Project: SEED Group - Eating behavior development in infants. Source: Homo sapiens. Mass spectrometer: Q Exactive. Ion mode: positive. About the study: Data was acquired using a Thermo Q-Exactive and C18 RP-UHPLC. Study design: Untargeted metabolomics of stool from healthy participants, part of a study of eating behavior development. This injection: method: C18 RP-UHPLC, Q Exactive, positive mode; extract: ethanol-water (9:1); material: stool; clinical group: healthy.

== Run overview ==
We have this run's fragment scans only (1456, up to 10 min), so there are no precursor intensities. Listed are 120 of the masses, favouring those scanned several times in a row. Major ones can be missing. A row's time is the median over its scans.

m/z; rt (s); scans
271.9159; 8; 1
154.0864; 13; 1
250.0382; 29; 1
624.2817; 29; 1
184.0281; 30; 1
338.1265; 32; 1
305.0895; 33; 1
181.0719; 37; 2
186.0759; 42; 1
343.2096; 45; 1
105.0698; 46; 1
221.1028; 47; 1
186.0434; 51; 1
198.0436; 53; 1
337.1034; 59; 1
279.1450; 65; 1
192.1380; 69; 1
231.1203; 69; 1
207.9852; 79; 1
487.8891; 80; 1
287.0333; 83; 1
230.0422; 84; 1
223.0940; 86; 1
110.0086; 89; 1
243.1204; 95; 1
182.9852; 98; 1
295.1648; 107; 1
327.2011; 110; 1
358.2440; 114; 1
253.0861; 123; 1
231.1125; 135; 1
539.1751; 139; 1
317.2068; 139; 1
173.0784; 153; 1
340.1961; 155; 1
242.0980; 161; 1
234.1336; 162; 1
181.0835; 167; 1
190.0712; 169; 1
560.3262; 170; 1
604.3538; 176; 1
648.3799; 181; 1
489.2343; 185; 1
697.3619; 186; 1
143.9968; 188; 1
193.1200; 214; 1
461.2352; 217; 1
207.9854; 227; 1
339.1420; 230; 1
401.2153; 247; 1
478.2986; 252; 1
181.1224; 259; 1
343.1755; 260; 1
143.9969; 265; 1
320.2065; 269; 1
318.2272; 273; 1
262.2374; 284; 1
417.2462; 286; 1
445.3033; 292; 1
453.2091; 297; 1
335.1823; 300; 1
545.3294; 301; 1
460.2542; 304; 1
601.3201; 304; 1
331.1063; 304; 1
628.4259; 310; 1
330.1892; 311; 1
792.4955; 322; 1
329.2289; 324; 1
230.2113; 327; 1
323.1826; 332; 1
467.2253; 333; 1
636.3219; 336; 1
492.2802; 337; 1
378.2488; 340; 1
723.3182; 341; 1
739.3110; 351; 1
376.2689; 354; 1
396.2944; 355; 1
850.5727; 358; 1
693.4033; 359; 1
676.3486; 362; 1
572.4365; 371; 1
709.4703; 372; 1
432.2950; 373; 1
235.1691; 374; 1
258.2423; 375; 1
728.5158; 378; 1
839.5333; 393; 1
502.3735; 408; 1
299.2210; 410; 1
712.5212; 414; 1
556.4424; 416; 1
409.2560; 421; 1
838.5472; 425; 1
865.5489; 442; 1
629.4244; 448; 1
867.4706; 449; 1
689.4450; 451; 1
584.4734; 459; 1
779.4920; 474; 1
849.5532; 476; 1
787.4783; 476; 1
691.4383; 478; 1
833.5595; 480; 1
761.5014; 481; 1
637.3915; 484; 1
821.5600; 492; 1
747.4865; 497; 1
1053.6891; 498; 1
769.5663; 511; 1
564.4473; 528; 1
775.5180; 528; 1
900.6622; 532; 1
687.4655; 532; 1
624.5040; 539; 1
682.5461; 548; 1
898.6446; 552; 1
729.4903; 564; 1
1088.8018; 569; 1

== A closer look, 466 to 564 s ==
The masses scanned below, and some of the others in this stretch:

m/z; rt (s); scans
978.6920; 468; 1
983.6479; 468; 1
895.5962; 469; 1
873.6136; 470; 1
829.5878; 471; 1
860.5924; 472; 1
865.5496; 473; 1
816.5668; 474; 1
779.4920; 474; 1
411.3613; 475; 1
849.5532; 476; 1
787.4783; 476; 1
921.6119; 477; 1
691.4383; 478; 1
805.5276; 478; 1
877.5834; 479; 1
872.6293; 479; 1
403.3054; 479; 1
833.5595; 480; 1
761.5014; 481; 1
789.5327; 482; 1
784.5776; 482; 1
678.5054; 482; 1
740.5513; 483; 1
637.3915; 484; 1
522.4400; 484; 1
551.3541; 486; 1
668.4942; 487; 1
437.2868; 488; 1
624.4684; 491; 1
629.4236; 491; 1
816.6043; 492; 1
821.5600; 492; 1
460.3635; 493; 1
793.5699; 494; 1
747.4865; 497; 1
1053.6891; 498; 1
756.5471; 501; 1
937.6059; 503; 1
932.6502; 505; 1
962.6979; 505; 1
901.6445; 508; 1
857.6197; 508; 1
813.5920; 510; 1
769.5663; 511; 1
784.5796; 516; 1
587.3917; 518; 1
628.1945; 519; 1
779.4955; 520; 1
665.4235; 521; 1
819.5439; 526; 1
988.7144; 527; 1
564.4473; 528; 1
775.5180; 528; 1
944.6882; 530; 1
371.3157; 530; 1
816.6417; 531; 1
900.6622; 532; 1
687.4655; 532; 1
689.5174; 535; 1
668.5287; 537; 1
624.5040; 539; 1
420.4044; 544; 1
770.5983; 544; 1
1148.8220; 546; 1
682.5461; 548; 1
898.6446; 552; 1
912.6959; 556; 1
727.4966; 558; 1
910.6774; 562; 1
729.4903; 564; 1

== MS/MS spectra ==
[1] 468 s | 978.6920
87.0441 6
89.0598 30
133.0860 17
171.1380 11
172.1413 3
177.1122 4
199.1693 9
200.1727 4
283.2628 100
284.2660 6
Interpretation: Likely formula C48H96O18 ([M+NH4]+, ion C48H100NO18+). Estimated probability 0.92.
Possible structures for C48H96O18 [M+NH4]+ (probability):
  CCCCCCCCCCCCCCCC(=O)OCCOCCOCCOCCOCCOCCOCCOCCOCCOCCOCCOCCOCCOCCOCCOCCO (in silico): 22%
  something else: 78%
Assigned peaks:
  283.2628 C18H35O2+
  199.1693 C12H23O2+
  171.1380 C10H19O2+
  89.0598 C4H9O2+
  87.0441 C4H7O2+

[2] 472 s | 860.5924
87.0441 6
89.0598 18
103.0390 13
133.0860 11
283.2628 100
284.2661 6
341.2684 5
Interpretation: Likely formula C42H82O16 ([M+NH4]+, ion C42H86NO16+). Estimated probability 0.97. Likely class: Carboxylic acids and derivatives.
Assigned peaks:
  341.2684 C20H37O4+
  283.2628 C18H35O2+
  103.0390 C4H7O3+
  89.0598 C4H9O2+
  87.0441 C4H7O2+

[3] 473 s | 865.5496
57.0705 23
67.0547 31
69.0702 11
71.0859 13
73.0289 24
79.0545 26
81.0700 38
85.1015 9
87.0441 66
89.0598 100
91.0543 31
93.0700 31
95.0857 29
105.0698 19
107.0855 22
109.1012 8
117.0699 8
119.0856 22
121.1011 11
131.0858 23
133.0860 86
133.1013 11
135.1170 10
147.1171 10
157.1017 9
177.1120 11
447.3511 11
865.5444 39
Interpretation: Appears at about the same time as scan 2, and the two masses fit one molecule, C42H82O16, as [M+NH4]+ there and [M+Na]+ here. So this ion is probably C42H82NaO16+.
Assigned peaks:
  865.5444 C42H82NaO16+ precursor
  177.1120 C8H17O4+
  157.1017 C12H13+
  147.1171 C11H15+
  135.1170 C10H15+
  131.0858 C10H11+
  121.1011 C9H13+
  119.0856 C9H11+
  117.0699 C9H9+
  109.1012 C8H13+
  107.0855 C8H11+
  105.0698 C8H9+
  95.0857 C7H11+
  93.0700 C7H9+
  91.0543 C7H7+
  89.0598 C4H9O2+
  87.0441 C4H7O2+
  85.1015 C6H13+
  81.0700 C6H9+
  79.0545 C6H7+
  73.0289 C3H5O2+
  71.0859 C5H11+
  69.0702 C5H9+
  67.0547 C5H7+
  57.0705 C4H9+

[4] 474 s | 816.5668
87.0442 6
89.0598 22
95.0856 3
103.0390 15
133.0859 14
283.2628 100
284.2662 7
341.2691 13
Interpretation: Likely formula C40H78O15 ([M+NH4]+, ion C40H82NO15+). Estimated probability 0.97.
Possible structures for C40H78O15 [M+NH4]+ (probability):
  CCCCCCCCCCCCCCCC(=O)OCCOCCOCCOCCOCCOCCOCCOCCOCCOCCOCCOCC(=O)O: 49%
  something else: 51%
Assigned peaks:
  341.2691 C20H37O4+
  283.2628 C18H35O2+
  103.0390 C4H7O3+
  89.0598 C4H9O2+
  87.0442 C4H7O2+

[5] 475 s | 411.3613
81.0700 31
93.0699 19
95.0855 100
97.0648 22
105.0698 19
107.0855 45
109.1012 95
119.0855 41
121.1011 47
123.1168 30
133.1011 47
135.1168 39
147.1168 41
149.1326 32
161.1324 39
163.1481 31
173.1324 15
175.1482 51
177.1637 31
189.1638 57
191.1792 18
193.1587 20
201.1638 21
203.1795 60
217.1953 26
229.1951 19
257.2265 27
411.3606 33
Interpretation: The ion is C29H47O+. Estimated probability 1.00. Likely class: Prenol lipids.
Assigned peaks:
  411.3606 C29H47O+ precursor
  257.2265 C19H29+
  229.1951 C17H25+
  217.1953 C16H25+
  203.1795 C15H23+
  201.1638 C15H21+
  193.1587 C13H21O+
  191.1792 C14H23+
  189.1638 C14H21+
  177.1637 C13H21+
  175.1482 C13H19+
  173.1324 C13H17+
  163.1481 C12H19+
  161.1324 C12H17+
  149.1326 C11H17+
  147.1168 C11H15+
  135.1168 C10H15+
  123.1168 C9H15+
  121.1011 C9H13+
  119.0855 C9H11+
  109.1012 C8H13+
  107.0855 C8H11+
  105.0698 C8H9+
  97.0648 C6H9O+
  95.0855 C7H11+
  93.0699 C7H9+
  81.0700 C6H9+

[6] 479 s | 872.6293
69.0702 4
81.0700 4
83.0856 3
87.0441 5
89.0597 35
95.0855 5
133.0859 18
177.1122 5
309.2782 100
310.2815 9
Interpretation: Likely formula C44H86O15 ([M+NH4]+, ion C44H90NO15+). Estimated probability 0.92.
Possible structures for C44H86O15 [M+NH4]+ (probability):
  CCCCCCCCC=CCCCCCCCC(=O)OCCOCCOCCOCCOCCOCCOCCOCCOCCOCCOCCOCCOCCO (in silico): 20%
  something else: 80%
Assigned peaks:
  309.2782 C20H37O2+
  177.1122 C8H17O4+
  95.0855 C7H11+
  89.0597 C4H9O2+
  87.0441 C4H7O2+
  69.0702 C5H9+

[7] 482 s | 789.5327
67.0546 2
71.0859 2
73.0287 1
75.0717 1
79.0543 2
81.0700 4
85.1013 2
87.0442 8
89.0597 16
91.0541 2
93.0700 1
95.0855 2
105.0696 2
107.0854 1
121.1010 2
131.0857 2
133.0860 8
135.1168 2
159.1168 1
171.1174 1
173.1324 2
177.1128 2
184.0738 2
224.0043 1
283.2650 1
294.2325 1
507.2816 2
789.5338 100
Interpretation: Likely formula C40H78O13 ([M+Na]+, ion C40H78NaO13+). Another ion of the same compound would help confirm this. Estimated probability 0.91.
Assigned peaks:
  789.5338 C40H78NaO13+ precursor
  507.2816 C24H43O11+
  177.1128 C8H17O4+
  173.1324 C13H17+
  171.1174 C13H15+
  159.1168 C12H15+
  135.1168 C10H15+
  131.0857 C10H11+
  121.1010 C9H13+
  107.0854 C8H11+
  105.0696 C8H9+
  95.0855 C7H11+
  93.0700 C7H9+
  91.0541 C7H7+
  89.0597 C4H9O2+
  87.0442 C4H7O2+
  85.1013 C6H13+
  81.0700 C6H9+
  79.0543 C6H7+
  73.0287 C3H5O2+
  71.0859 C5H11+
  67.0546 C5H7+

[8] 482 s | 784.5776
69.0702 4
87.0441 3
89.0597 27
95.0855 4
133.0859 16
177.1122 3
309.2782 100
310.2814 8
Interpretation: Elutes with scan 7, and the two masses fit one molecule, C40H78O13, as [M+Na]+ there and [M+NH4]+ here. The ion is then C40H82NO13+.
Possible structures for C40H78O13 [M+NH4]+ (probability):
  CCCCCCCCC=CCCCCCCCC(=O)OCCOCCOCCOCCOCCOCCOCCOCCOCCOCCOCCO (in silico): 20%
  something else: 80%
Assigned peaks:
  309.2782 C20H37O2+
  89.0597 C4H9O2+

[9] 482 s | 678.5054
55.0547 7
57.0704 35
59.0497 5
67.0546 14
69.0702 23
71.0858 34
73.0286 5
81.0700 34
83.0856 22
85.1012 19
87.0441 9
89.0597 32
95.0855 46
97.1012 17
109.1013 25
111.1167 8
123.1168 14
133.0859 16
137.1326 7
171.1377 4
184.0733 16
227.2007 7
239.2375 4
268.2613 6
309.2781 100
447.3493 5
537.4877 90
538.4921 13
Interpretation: The ion is C36H73NO8P+. Estimated probability 1.00.
Assigned peaks:
  537.4877 C34H65O4+
  309.2781 C20H37O2+
  239.2375 C16H31O+
  227.2007 C14H27O2+
  184.0733 C5H15NO4P+
  171.1377 C10H19O2+
  137.1326 C10H17+
  123.1168 C9H15+
  111.1167 C8H15+
  109.1013 C8H13+
  97.1012 C7H13+
  95.0855 C7H11+
  87.0441 C4H7O2+
  85.1012 C6H13+
  83.0856 C6H11+
  81.0700 C6H9+
  73.0286 C3H5O2+
  71.0858 C5H11+
  69.0702 C5H9+
  67.0546 C5H7+
  59.0497 C3H7O+
  57.0704 C4H9+
  55.0547 C4H7+

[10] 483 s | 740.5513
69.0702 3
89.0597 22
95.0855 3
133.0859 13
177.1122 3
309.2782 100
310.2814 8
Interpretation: Likely formula C38H74O12 ([M+NH4]+, ion C38H78NO12+). Estimated probability 1.00. Likely class: Fatty Acyls.
Possible structures for C38H74O12 [M+NH4]+ (probability):
  CCCCCCCCC=CCCCCCCCC(=O)OCCOCCOCCOCCOCCOCCOCCOCCOCCOCCO (in silico): 22%
  something else: 78%
Assigned peaks:
  309.2782 C20H37O2+
  89.0597 C4H9O2+

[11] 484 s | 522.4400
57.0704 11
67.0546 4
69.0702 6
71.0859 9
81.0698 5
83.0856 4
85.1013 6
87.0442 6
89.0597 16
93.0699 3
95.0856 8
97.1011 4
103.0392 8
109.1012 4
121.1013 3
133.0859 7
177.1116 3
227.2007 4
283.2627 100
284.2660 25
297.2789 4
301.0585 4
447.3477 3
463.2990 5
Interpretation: Fragments with one fitting formula: 103.0392 C4H7O3+, 95.0856 C7H11+, 89.0597 C4H9O2+, 87.0442 C4H7O2+, 85.1013 C6H13+, 71.0859 C5H11+, 69.0702 C5H9+, 57.0704 C4H9+. Often a marker: 89.0597 (polyethylene glycol unit); isomers are possible.

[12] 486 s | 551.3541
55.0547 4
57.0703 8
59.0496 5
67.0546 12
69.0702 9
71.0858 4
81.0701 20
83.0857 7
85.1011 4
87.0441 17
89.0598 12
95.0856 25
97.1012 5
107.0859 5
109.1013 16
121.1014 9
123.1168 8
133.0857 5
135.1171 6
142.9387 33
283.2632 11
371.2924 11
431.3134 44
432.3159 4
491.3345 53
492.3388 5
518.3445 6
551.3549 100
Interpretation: Likely formula C29H52O8 ([M+Na]+, ion C29H52NaO8+). Estimated probability 0.97.
Assigned peaks:
  551.3549 C29H52NaO8+ precursor
  491.3345 C27H48NaO6+ loss of C2H4O2
  431.3134 C25H44NaO4+
  371.2924 C23H40NaO2+
  283.2632 C18H35O2+
  135.1171 C10H15+
  123.1168 C9H15+
  121.1014 C9H13+
  109.1013 C8H13+
  107.0859 C8H11+
  97.1012 C7H13+
  95.0856 C7H11+
  87.0441 C4H7O2+
  85.1011 C6H13+
  83.0857 C6H11+
  81.0701 C6H9+
  71.0858 C5H11+
  69.0702 C5H9+
  67.0546 C5H7+
  59.0496 C3H7O+
  57.0703 C4H9+
  55.0547 C4H7+

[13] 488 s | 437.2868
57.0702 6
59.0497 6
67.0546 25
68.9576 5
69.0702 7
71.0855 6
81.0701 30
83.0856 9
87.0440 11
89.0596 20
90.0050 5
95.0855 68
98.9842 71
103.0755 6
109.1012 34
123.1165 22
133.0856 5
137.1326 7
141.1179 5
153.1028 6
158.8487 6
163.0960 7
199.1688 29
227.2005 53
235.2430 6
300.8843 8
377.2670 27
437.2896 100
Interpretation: Likely formula C23H42O6 ([M+Na]+, ion C23H42NaO6+). Estimated probability 0.94.
Assigned peaks:
  437.2896 C23H42NaO6+ precursor
  377.2670 C21H38NaO4+ loss of C2H4O2
  235.2430 C17H31+
  227.2005 C14H27O2+
  199.1688 C12H23O2+
  163.0960 C7H15O4+
  137.1326 C10H17+
  123.1165 C9H15+
  109.1012 C8H13+
  103.0755 C5H11O2+
  95.0855 C7H11+
  87.0440 C4H7O2+
  83.0856 C6H11+
  81.0701 C6H9+
  71.0855 C5H11+
  69.0702 C5H9+
  67.0546 C5H7+
  59.0497 C3H7O+
  57.0702 C4H9+

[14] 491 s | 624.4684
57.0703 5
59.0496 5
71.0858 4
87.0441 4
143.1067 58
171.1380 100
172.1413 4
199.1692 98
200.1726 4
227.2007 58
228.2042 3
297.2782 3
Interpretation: [M+NH4]+ of C32H62O10; best candidate, uncertain: CCCCCCCCCC(=O)OCCOCCOCCOCCOCCOCCOCCOC(=O)CCCCCCC. Estimated probability 0.53. Likely class: Fatty Acyls.
Possible structures for C32H62O10 [M+NH4]+ (probability):
  CCCCCCCCCC(=O)OCCOCCOCCOCCOCCOCCOCCOC(=O)CCCCCCC: 53%
  CCCCCCCCCC(=O)OCCOCCOCCOCCOCCOCCOCCOC(=O)C(CC)CCCC: 15%
  something else: 32%
Assigned peaks:
  227.2007 C14H27O2+
  199.1692 C12H23O2+
  171.1380 C10H19O2+
  143.1067 C8H15O2+
  71.0858 C5H11+
  59.0496 C3H7O+
  57.0703 C4H9+

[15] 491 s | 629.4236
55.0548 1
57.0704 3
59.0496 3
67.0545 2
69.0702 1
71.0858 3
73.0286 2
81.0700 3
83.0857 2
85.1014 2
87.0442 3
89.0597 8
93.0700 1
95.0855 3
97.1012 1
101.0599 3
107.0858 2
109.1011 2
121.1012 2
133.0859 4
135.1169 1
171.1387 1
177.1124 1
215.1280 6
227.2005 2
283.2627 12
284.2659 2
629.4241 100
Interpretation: Appears at about the same time as scan 14, and together they fit one molecule, C32H62O10, as [M+NH4]+ there and [M+Na]+ here. So this ion is probably C32H62NaO10+.
Assigned peaks:
  629.4241 C32H62NaO10+ precursor
  283.2627 C18H35O2+
  227.2005 C14H27O2+
  215.1280 C11H19O4+
  177.1124 C8H17O4+
  171.1387 C10H19O2+
  135.1169 C10H15+
  121.1012 C9H13+
  109.1011 C8H13+
  107.0858 C8H11+
  101.0599 C5H9O2+
  97.1012 C7H13+
  95.0855 C7H11+
  93.0700 C7H9+
  89.0597 C4H9O2+
  87.0442 C4H7O2+
  85.1014 C6H13+
  83.0857 C6H11+
  81.0700 C6H9+
  73.0286 C3H5O2+
  71.0858 C5H11+
  69.0702 C5H9+
  67.0545 C5H7+
  59.0496 C3H7O+
  57.0704 C4H9+
  55.0548 C4H7+

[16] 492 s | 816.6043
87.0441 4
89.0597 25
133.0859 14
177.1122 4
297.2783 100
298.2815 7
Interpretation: Likely formula C41H82O14 ([M+NH4]+, ion C41H86NO14+). Estimated probability 0.91.
Possible structures for C41H82O14 [M+NH4]+ (probability):
  CCCCCCCCCCCCCCCCC(=O)OCCOCCOCCOCCOCCOCCOCCOCCOCCOCCOCCOCCO (in silico): 19%
  something else: 81%
Assigned peaks:
  297.2783 C19H37O2+
  89.0597 C4H9O2+

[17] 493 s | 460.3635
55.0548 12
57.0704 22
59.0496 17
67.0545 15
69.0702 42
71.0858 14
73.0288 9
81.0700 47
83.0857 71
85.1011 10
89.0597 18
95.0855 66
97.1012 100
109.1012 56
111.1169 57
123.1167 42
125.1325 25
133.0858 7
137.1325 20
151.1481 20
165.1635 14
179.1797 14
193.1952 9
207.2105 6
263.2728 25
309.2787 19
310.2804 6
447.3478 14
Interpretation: Likely formula C25H46O6 ([M+NH4]+, ion C25H50NO6+). Estimated probability 0.93.
Assigned peaks:
  309.2787 C20H37O2+
  263.2728 C19H35+
  207.2105 C15H27+
  193.1952 C14H25+
  179.1797 C13H23+
  165.1635 C12H21+
  151.1481 C11H19+
  137.1325 C10H17+
  125.1325 C9H17+
  123.1167 C9H15+
  111.1169 C8H15+
  109.1012 C8H13+
  97.1012 C7H13+
  95.0855 C7H11+
  85.1011 C6H13+
  83.0857 C6H11+
  81.0700 C6H9+
  73.0288 C3H5O2+
  71.0858 C5H11+
  69.0702 C5H9+
  67.0545 C5H7+
  59.0496 C3H7O+
  57.0704 C4H9+
  55.0548 C4H7+

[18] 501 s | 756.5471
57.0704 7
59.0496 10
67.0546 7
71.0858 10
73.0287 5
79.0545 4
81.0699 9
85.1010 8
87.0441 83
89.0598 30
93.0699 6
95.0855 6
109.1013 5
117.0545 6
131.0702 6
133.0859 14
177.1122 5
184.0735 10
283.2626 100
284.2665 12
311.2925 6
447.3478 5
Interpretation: Likely formula C38H74O13 ([M+NH4]+, ion C38H78NO13+). Estimated probability 0.96.
Possible structures for C38H74O13 [M+NH4]+ (probability):
  CCCCCCCCCCCCCCCC(=O)OCCOCCOCCOCCOCCOCCOCCOCCOCCOCCC(=O)OC: 43%
  CCCCCCCCCCCCCCCC(=O)OCCOCCOCCOCCOCCOCCOCCOCCOCCOCCOC(C)=O: 12%
  something else: 45%
Assigned peaks:
  283.2626 C18H35O2+
  177.1122 C8H17O4+
  131.0702 C6H11O3+
  117.0545 C5H9O3+
  109.1013 C8H13+
  95.0855 C7H11+
  93.0699 C7H9+
  89.0598 C4H9O2+
  87.0441 C4H7O2+
  85.1010 C6H13+
  81.0699 C6H9+
  79.0545 C6H7+
  73.0287 C3H5O2+
  71.0858 C5H11+
  67.0546 C5H7+
  59.0496 C3H7O+
  57.0704 C4H9+

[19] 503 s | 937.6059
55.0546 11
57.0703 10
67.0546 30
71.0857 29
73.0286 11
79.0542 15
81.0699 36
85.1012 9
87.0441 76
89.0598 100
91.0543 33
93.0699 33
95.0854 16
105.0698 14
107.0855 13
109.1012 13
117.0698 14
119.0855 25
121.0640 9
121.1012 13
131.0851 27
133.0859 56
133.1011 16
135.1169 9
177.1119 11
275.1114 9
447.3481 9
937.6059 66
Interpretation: Likely formula C46H90O17 ([M+Na]+, ion C46H90NaO17+). Estimated probability 0.91. Likely class: Carboxylic acids and derivatives. Another ion of the same compound would help confirm this.
Assigned peaks:
  937.6059 C46H90NaO17+ precursor
  447.3481 C28H47O4+
  177.1119 C8H17O4+
  135.1169 C10H15+
  131.0851 C10H11+
  121.1012 C9H13+
  121.0640 C8H9O+
  119.0855 C9H11+
  117.0698 C9H9+
  109.1012 C8H13+
  107.0855 C8H11+
  105.0698 C8H9+
  95.0854 C7H11+
  93.0699 C7H9+
  91.0543 C7H7+
  89.0598 C4H9O2+
  87.0441 C4H7O2+
  85.1012 C6H13+
  81.0699 C6H9+
  79.0542 C6H7+
  73.0286 C3H5O2+
  71.0857 C5H11+
  67.0546 C5H7+
  57.0703 C4H9+
  55.0546 C4H7+

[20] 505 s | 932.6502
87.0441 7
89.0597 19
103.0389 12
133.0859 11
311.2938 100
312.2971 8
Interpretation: Elutes with scan 19, and together they fit one molecule, C46H90O17, as [M+Na]+ there and [M+NH4]+ here. The ion is then C46H94NO17+.
Possible structures for C46H90O17 [M+NH4]+ (probability):
  CCCCCCCCCCCCCCCCCC(=O)OCCOCCOCCOCCOCCOCCOCCOCCOCCOCCOCCOCCOCCOCC(=O)O (in silico): 19%
  something else: 81%
Assigned peaks:
  311.2938 C20H39O2+
  103.0389 C4H7O3+
  89.0597 C4H9O2+
  87.0441 C4H7O2+

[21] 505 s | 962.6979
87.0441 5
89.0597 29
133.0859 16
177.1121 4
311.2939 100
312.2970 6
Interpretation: Likely formula C48H96O17 ([M+NH4]+, ion C48H100NO17+). Estimated probability 0.93.
Possible structures for C48H96O17 [M+NH4]+ (probability):
  CCCCCCCCCCCCCCCCCC(=O)OCCOCCOCCOCCOCCOCCOCCOCCOCCOCCOCCOCCOCCOCCOCCO (in silico): 20%
  something else: 80%
Assigned peaks:
  311.2939 C20H39O2+
  89.0597 C4H9O2+
  87.0441 C4H7O2+

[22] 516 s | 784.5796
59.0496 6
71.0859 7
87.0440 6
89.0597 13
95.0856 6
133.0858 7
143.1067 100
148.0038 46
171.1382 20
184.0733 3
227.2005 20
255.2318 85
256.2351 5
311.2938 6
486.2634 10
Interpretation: The ion is C40H82NO13+. Estimated probability 0.97. Likely class: Glycerolipids.
Assigned peaks:
  311.2938 C20H39O2+
  255.2318 C16H31O2+
  227.2005 C14H27O2+
  171.1382 C10H19O2+
  143.1067 C8H15O2+
  95.0856 C7H11+
  89.0597 C4H9O2+
  87.0440 C4H7O2+
  71.0859 C5H11+
  59.0496 C3H7O+

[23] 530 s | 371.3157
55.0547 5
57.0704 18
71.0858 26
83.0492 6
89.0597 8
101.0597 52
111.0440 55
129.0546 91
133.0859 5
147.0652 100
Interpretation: C22H42O4, seen as [M+H]+. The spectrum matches Di(2-ethylhexyl) adipate, CCCCC(CC)COC(=O)CCCCC(=O)OCC(CC)CCCC (MSI level 2). Class: Lipids and lipid-like molecules > Fatty Acyls.
Assigned peaks:
  147.0652 C6H11O4+
  129.0546 C6H9O3+
  111.0440 C6H7O2+
  101.0597 C5H9O2+
  83.0492 C5H7O+
  71.0858 C5H11+
  57.0704 C4H9+ (piece *CCCC)
  55.0547 C4H7+

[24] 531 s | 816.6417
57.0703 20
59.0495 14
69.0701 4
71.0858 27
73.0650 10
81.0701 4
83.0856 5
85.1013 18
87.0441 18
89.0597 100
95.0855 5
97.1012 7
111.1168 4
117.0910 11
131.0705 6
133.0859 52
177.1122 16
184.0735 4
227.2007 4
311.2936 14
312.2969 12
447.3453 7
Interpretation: Likely formula C42H86O13 ([M+NH4]+, ion C42H90NO13+). Estimated probability 0.95. Likely class: Organooxygen compounds.
Possible structures for C42H86O13 [M+NH4]+ (probability):
  CCCCCCCCCCCCCCCCCCOCCOCCOCCOCCOCCOCCOCCOCCOCCOCCOCCOCCO: 49%
  something else: 51%
Assigned peaks:
  447.3453 C28H47O4+
  311.2936 C20H39O2+
  227.2007 C14H27O2+
  177.1122 C8H17O4+
  131.0705 C6H11O3+
  117.0910 C6H13O2+
  111.1168 C8H15+
  97.1012 C7H13+
  95.0855 C7H11+
  89.0597 C4H9O2+
  87.0441 C4H7O2+
  85.1013 C6H13+
  83.0856 C6H11+
  81.0701 C6H9+
  73.0650 C4H9O+
  71.0858 C5H11+
  59.0495 C3H7O+
  57.0703 C4H9+

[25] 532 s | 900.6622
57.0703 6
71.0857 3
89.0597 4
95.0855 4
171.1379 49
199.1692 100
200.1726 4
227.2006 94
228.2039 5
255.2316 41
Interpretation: Likely formula C46H90O15 ([M+NH4]+, ion C46H94NO15+). Estimated probability 0.97. Likely class: Glycerolipids.
Possible structures for C46H90O15 [M+NH4]+ (probability):
  CCCCCCCCCCCC(=O)OCCOCCOCCOCCOCCOCCOCCOCCOCCOCCOCCOCCOC(=O)CCCCCCCCC: 48%
  CCCCCCCCCCCCCC(=O)OCCOCCOCCOCCOCCOCCOCCOCCOCCOCCOCCOCCOC(=O)CCCCCCC (in silico): 8%
  something else: 44%
Assigned peaks:
  255.2316 C16H31O2+
  227.2006 C14H27O2+
  199.1692 C12H23O2+
  171.1379 C10H19O2+
  57.0703 C4H9+

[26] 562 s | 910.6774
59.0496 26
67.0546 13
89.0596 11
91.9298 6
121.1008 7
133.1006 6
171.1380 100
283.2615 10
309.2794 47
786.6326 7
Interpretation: Best ion formula, uncertain: C48H96NO14+. Estimated probability 0.50.
Possible structures for C48H92O14 [M+NH4]+ (probability):
  CCCCCCCCC=CCCCCCCCC(=O)OCCOCCOCCOCCOCCOCCOCCOCCOCCOCCOCCOC(=O)CCCCCCC (in silico): 12%
  something else: 88%
Assigned peaks:
  309.2794 C20H37O2+
  171.1380 C10H19O2+
  121.1008 C9H13+
  67.0546 C5H7+
  59.0496 C3H7O+

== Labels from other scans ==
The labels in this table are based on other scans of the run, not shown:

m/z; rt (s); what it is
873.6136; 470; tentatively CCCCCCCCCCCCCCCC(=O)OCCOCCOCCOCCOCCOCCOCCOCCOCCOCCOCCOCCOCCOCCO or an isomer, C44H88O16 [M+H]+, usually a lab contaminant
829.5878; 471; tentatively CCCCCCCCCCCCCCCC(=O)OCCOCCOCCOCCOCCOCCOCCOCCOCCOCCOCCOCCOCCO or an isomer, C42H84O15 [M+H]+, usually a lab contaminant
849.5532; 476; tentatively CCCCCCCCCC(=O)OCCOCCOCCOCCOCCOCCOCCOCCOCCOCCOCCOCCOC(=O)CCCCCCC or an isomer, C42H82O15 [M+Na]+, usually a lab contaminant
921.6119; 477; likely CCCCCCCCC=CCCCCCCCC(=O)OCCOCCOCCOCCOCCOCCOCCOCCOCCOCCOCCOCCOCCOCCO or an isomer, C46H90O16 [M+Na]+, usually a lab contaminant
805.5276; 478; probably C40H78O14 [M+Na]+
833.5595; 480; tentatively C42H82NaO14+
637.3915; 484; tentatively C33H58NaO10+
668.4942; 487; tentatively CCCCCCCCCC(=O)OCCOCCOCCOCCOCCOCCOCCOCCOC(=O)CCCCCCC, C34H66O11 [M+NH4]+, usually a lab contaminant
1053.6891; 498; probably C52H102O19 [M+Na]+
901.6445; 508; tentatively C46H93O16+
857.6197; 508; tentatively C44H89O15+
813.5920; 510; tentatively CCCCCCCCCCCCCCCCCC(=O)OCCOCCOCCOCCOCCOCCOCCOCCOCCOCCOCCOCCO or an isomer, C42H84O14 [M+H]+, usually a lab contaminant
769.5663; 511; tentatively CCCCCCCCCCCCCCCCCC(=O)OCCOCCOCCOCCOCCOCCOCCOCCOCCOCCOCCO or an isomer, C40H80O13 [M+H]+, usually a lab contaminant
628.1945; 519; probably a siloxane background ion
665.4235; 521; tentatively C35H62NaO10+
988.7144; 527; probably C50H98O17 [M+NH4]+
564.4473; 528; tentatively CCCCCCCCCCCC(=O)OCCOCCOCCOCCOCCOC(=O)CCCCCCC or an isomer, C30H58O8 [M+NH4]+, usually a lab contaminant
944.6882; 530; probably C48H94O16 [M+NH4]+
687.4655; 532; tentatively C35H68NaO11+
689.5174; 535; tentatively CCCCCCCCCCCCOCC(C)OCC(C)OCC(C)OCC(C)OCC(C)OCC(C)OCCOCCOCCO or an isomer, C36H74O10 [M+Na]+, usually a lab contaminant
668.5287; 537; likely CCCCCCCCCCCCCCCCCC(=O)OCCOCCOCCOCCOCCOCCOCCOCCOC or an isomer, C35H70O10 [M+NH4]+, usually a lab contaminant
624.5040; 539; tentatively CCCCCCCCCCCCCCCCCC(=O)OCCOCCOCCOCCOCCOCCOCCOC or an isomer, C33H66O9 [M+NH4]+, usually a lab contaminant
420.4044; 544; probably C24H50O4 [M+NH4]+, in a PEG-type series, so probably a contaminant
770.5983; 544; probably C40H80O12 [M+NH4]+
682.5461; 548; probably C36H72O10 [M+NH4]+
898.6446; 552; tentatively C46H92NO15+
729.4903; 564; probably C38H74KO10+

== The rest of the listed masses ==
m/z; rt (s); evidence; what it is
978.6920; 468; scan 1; probably C48H96O18 [M+NH4]+
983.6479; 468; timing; probably [M+Na]+ of the molecule that gives 978.6920 (C48H96O18)
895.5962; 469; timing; probably [M+Na]+ of the molecule that gives 873.6136 (C44H88O16), usually a lab contaminant
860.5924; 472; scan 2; probably C42H82O16 [M+NH4]+
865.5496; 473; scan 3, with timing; probably [M+Na]+ of the molecule that gives 860.5924 (C42H82O16)
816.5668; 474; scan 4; probably C40H78O15 [M+NH4]+
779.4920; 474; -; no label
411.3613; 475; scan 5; C29H47O+
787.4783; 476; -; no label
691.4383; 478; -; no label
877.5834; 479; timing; probably [M+Na]+ of the molecule that gives 872.6293 (C44H86O15)
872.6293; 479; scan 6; probably C44H86O15 [M+NH4]+
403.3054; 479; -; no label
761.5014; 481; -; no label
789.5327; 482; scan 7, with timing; probably [M+Na]+ of the molecule that gives 784.5776 (C40H78O13)
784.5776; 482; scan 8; probably C40H78O13 [M+NH4]+
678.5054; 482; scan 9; C36H73NO8P+
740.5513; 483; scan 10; probably C38H74O12 [M+NH4]+
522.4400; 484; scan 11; no label
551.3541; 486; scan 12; probably C29H52O8 [M+Na]+
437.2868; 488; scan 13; probably C23H42O6 [M+Na]+
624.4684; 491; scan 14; tentatively CCCCCCCCCC(=O)OCCOCCOCCOCCOCCOCCOCCOC(=O)CCCCCCC, C32H62O10 [M+NH4]+, usually a lab contaminant
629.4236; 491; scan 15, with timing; probably [M+Na]+ of the molecule that gives 624.4684 (C32H62O10), usually a lab contaminant
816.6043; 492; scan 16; probably C41H82O14 [M+NH4]+
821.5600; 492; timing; probably [M+Na]+ of the molecule that gives 816.6043 (C41H82O14)
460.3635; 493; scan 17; probably C25H46O6 [M+NH4]+
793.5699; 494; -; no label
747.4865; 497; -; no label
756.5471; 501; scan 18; probably C38H74O13 [M+NH4]+
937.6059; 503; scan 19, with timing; probably [M+Na]+ of the molecule that gives 932.6502 (C46H90O17)
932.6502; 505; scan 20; probably C46H90O17 [M+NH4]+
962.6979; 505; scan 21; probably C48H96O17 [M+NH4]+
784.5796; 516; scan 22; C40H82NO13+
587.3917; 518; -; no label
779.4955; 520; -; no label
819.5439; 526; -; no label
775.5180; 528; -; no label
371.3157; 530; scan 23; putatively Di(2-ethylhexyl) adipate, C22H42O4 [M+H]+, usually a lab contaminant
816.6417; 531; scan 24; probably C42H86O13 [M+NH4]+
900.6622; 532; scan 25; probably C46H90O15 [M+NH4]+
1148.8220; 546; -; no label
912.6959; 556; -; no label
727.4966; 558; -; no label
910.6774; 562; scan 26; tentatively C48H96NO14+

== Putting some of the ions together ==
- At 468 s, 2 masses probably come from one molecule, C48H96O18: 978.6920 [M+NH4]+ and 983.6479 [M+Na]+.
- At 470 s, 2 masses probably come from one molecule, tentatively CCCCCCCCCCCCCCCC(=O)OCCOCCOCCOCCOCCOCCOCCOCCOCCOCCOCCOCCOCCOCCO or an isomer (C44H88O16), usually a lab contaminant: 873.6136 [M+H]+ and 895.5962 [M+Na]+.
- At 472 s, 2 masses probably come from one molecule, C42H82O16: 860.5924 [M+NH4]+ and 865.5496 [M+Na]+.
- At 479 s, 2 masses probably come from one molecule, C44H86O15: 872.6293 [M+NH4]+ and 877.5834 [M+Na]+.
- At 482 s, 2 masses probably come from one molecule, C40H78O13: 784.5776 [M+NH4]+ and 789.5327 [M+Na]+.
- At 491 s, 2 masses probably come from one molecule, tentatively CCCCCCCCCC(=O)OCCOCCOCCOCCOCCOCCOCCOC(=O)CCCCCCC (C32H62O10), usually a lab contaminant: 624.4684 [M+NH4]+ and 629.4236 [M+Na]+.
- At 492 s, 2 masses probably come from one molecule, C41H82O14: 816.6043 [M+NH4]+ and 821.5600 [M+Na]+.
- At 505 s, 2 masses probably come from one molecule, C46H90O17: 932.6502 [M+NH4]+ and 937.6059 [M+Na]+.